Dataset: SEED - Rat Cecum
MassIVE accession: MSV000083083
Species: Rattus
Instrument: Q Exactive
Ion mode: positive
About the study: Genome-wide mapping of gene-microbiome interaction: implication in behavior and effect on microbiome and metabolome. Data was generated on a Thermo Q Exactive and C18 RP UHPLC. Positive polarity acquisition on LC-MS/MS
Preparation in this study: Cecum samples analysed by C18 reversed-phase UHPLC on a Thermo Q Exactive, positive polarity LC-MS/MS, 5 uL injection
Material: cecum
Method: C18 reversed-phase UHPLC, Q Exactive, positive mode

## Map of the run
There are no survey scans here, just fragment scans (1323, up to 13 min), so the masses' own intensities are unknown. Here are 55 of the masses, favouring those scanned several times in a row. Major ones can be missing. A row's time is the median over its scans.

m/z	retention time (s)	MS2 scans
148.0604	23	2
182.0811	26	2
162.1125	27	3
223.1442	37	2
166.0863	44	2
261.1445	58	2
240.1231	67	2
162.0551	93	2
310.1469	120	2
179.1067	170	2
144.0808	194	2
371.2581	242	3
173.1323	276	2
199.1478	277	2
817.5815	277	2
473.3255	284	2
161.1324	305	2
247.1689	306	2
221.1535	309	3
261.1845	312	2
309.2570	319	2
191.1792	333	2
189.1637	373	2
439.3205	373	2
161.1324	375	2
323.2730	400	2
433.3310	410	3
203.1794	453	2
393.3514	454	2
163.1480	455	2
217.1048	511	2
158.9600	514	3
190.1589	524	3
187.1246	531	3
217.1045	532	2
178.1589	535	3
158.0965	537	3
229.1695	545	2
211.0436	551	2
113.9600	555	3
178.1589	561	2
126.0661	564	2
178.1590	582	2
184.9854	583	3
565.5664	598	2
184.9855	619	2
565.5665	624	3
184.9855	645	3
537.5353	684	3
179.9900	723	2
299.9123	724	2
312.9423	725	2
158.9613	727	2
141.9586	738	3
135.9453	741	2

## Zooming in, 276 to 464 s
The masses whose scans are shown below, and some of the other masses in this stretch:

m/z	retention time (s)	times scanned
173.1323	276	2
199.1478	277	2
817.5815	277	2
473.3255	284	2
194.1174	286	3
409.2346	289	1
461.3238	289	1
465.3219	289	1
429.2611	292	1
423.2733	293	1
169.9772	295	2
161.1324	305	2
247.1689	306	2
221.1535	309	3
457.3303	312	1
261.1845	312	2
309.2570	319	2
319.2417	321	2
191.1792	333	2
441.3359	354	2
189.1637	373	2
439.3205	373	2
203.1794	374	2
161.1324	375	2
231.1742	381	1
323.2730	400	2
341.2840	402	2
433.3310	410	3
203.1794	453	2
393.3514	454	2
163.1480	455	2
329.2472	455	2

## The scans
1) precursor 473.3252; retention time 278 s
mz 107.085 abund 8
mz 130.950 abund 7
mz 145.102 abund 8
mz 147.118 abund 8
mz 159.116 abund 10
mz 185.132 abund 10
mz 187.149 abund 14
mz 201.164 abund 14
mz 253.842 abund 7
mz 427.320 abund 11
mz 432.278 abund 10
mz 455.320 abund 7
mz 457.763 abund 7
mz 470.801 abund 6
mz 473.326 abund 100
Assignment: Peaks explained: 427.320 C28H43O3+, 201.164 C15H21+, 187.149 C14H19+. Composition C29H45O5+; not identified further.
Ranked candidates for C29H44O5 [M+H]+: CC1CCC2(C(=O)O)CCC3(C)C(=CCC4C5(C)C(O)C(=O)C(C)(C)C5CCC43C)C2C1(C)O 16%; CC1(C)OC(=O)OC1C1CCC2C(CC3C4CCC5C(C)(C)C(O)CCC56CC46CCC23C)O1 4%; CC1CCC2(C(=O)O)C(O)CC3(C)C(=CCC4C5(C)CCC(O)C(C)(C=O)C5CCC43C)C2C1 4%; other 76%

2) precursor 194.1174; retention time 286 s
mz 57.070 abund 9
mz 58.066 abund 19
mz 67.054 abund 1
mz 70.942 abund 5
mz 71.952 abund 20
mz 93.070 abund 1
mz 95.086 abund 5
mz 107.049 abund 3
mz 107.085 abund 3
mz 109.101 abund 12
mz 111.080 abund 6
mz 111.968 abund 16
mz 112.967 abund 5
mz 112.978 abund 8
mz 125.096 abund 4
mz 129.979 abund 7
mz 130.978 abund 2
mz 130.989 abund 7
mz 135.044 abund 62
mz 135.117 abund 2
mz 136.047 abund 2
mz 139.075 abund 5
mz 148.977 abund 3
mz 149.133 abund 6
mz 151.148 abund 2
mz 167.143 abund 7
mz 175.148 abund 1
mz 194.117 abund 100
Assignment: Mass differences fit C3H9N to 135.044. Fragments: 135.044 C8H7O2+, 109.101 C8H13+, 58.066 C3H8N+, 57.070 C4H9+. Ion C11H16NO2+, likely [M]+ of C11H16NO2; structure open.
Ranked candidates for C11H16NO2 [M]+: (4-carboxyphenyl)methyl-trimethylazanium, C[N+](C)(C)Cc1ccc(C(=O)O)cc1 48%; (3-carboxyphenyl)methyl-trimethylazanium, C[N+](C)(C)Cc1cccc(C(=O)O)c1 3%; other 49%

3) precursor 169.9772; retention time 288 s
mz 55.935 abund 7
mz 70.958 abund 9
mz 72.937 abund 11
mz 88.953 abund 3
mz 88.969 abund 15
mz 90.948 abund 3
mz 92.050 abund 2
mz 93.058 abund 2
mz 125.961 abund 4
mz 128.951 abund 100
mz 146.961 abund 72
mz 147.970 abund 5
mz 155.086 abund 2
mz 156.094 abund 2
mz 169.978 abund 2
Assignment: Likely inorganic or metal-containing ion.

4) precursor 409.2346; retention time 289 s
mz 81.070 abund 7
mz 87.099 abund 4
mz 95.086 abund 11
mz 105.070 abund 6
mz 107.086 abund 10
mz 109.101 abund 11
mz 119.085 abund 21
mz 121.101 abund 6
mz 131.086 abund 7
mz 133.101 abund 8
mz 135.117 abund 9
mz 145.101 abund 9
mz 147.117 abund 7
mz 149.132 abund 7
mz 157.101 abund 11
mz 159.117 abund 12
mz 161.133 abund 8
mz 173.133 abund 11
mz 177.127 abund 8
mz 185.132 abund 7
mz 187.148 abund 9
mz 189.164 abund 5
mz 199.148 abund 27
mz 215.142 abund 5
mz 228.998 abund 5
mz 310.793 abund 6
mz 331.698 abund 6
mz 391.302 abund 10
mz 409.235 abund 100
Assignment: Peaks explained: 199.148 C15H19+, 173.133 C13H17+, 159.117 C12H15+, 157.101 C12H13+, 119.085 C9H11+, 95.086 C7H11+. [M+Na]+ of C24H34O4; best candidate, uncertain: Bufalin, CC12CCC(O)CC1CCC1C2CCC2(C)C(c3ccc(=O)oc3)CCC12O.
Ranked candidates for C24H34O4 [M+Na]+: Bufalin, CC12CCC(O)CC1CCC1C2CCC2(C)C(c3ccc(=O)oc3)CCC12O 55%; other 45%

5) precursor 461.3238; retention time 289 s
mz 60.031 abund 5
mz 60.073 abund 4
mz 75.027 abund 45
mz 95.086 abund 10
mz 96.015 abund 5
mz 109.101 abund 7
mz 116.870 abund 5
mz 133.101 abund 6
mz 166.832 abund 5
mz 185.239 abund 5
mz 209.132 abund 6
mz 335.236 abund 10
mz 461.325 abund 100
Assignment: Small ions: 133.101 C10H13+, 109.101 C8H13+, 95.086 C7H11+.

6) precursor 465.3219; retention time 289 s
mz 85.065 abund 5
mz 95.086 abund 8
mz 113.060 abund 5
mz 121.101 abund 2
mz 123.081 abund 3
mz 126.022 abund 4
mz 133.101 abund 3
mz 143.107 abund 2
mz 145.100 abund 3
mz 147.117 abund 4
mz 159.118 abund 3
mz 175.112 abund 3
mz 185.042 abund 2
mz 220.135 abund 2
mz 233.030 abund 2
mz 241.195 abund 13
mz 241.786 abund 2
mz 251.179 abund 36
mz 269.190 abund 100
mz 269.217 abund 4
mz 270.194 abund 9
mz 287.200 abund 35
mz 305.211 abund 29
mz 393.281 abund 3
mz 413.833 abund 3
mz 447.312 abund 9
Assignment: Fragments: 447.312 C27H43O5+, 305.211 C19H29O3+, 287.200 C19H27O2+, 251.179 C19H23+, 241.195 C18H25+, 95.086 C7H11+. Ion C27H45O6+, likely [M+H]+ of C27H44O6; structure open.
Ranked candidates for C27H44O6 [M+H]+: atroviolacegenin, CC1C2C(CC3C4CC(O)C5CC(O)C(O)CC5(C)C4CCC32C)OC12CCC(CO)CO2 30%; other 70%

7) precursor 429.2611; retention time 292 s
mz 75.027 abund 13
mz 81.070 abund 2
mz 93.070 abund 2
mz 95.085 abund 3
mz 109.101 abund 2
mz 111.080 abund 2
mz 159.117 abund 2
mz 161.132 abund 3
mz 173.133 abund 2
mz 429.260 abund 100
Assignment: Peaks explained: 161.132 C12H17+, 95.085 C7H11+, 81.070 C6H9+. Tentative composition C24H38NaO5+.

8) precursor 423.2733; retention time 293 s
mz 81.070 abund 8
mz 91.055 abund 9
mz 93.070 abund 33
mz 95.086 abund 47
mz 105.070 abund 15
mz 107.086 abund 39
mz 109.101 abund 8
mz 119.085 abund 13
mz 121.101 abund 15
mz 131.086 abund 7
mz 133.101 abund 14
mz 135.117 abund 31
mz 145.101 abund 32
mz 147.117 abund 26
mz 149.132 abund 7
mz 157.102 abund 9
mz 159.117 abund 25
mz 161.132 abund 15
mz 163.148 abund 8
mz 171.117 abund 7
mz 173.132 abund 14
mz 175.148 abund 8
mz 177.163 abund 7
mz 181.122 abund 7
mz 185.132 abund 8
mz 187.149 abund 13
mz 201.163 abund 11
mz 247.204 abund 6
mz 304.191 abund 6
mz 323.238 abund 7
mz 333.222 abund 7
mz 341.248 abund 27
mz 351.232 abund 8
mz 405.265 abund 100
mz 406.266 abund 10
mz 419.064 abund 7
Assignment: Composition C24H39O6+; not identified further. This scan alone may not settle the call.

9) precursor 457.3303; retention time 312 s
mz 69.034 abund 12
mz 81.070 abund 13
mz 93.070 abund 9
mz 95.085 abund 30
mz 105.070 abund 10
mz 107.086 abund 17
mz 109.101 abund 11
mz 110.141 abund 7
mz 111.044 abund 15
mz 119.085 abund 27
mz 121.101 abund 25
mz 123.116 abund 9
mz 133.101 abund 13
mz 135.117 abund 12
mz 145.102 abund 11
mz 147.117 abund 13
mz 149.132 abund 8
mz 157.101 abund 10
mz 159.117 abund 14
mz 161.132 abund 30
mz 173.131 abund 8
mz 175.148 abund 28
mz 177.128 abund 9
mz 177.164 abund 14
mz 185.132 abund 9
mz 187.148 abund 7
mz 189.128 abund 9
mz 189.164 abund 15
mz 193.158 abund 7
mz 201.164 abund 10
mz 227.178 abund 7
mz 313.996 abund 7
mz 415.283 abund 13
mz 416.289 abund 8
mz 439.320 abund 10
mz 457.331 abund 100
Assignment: Fragment formulas: 175.148 C13H19+, 161.132 C12H17+, 121.101 C9H13+, 119.085 C9H11+, 107.086 C8H11+, 95.085 C7H11+. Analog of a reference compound (CC(=CCCC(C)C1CCC2(C)C3=CCC4C(C)(C)C(=O)CCC4(C)C3CCC12C)C(=O)O); mass difference +1.9793, +O -CH2. Likely C29H44O4, observed as [M+H]+. The formula is firmer than the structure.

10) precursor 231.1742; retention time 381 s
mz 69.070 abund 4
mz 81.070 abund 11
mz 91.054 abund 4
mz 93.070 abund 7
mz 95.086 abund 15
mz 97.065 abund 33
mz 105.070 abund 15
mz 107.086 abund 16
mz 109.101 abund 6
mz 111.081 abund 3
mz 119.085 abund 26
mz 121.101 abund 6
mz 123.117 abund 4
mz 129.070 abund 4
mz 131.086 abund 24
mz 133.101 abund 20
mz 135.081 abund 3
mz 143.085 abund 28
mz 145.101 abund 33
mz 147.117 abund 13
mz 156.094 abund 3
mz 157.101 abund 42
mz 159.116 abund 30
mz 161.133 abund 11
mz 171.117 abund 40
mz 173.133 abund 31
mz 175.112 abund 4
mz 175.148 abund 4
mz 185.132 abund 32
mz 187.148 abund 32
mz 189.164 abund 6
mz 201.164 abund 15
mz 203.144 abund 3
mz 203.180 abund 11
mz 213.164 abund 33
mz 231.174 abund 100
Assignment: Fragments: 213.164 C16H21+, 171.117 C13H15+, 157.101 C12H13+, 145.101 C11H13+. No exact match. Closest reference: 5-hydroxyculmorin, CC1(C)C(O)CCC2(C)C3C(O)CC2(C)C(O)C31 ([M+H-2H2O]+ 219.1743), shifted by +12.0000 (+C). That gives C16H23O+. Treat the relationship as a lead only.

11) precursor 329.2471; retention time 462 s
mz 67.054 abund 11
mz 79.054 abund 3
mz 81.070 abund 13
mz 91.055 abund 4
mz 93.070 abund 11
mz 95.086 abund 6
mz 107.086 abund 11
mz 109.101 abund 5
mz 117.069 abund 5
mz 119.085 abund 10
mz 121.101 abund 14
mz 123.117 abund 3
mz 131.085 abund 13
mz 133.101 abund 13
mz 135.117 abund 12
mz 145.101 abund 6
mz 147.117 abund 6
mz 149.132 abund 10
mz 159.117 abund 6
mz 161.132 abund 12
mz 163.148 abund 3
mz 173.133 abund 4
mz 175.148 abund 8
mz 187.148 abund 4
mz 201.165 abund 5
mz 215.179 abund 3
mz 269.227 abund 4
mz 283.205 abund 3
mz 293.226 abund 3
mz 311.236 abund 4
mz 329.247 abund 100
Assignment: Fragments: 133.101 C10H13+, 121.101 C9H13+, 81.070 C6H9+. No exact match. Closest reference: FA 20:4;O ([M+H-H2O]+ 303.2319), shifted by +26.0157 (+C2H2). Ion formula C22H33O2+. Likely change: C2H2 more (two carbons and a double bond). The link is tentative.

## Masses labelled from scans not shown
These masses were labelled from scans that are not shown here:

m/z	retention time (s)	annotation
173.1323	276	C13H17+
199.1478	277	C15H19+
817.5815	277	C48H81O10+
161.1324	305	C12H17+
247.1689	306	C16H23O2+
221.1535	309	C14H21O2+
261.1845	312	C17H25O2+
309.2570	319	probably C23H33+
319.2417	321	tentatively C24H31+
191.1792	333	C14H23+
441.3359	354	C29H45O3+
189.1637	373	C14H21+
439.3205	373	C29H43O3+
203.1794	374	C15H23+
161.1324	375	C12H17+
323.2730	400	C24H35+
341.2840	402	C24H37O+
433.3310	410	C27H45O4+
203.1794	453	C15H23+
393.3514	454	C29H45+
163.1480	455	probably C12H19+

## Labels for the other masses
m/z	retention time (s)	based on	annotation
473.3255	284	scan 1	C29H45O5+
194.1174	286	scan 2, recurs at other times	probably C11H16NO2 [M]+ (perhaps background, or a peak's tail)
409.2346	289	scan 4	tentatively Bufalin, C24H34O4 [M+Na]+
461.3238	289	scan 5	unassigned
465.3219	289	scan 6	probably C27H44O6 [M+H]+
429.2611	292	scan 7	tentatively C24H38NaO5+
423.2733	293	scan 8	probably C24H39O6+
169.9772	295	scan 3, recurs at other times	probably an inorganic or metal-containing ion (perhaps background, or a peak's tail)
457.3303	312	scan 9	probably C29H44O4 [M+H]+
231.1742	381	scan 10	C16H23O+
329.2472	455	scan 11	C22H33O2+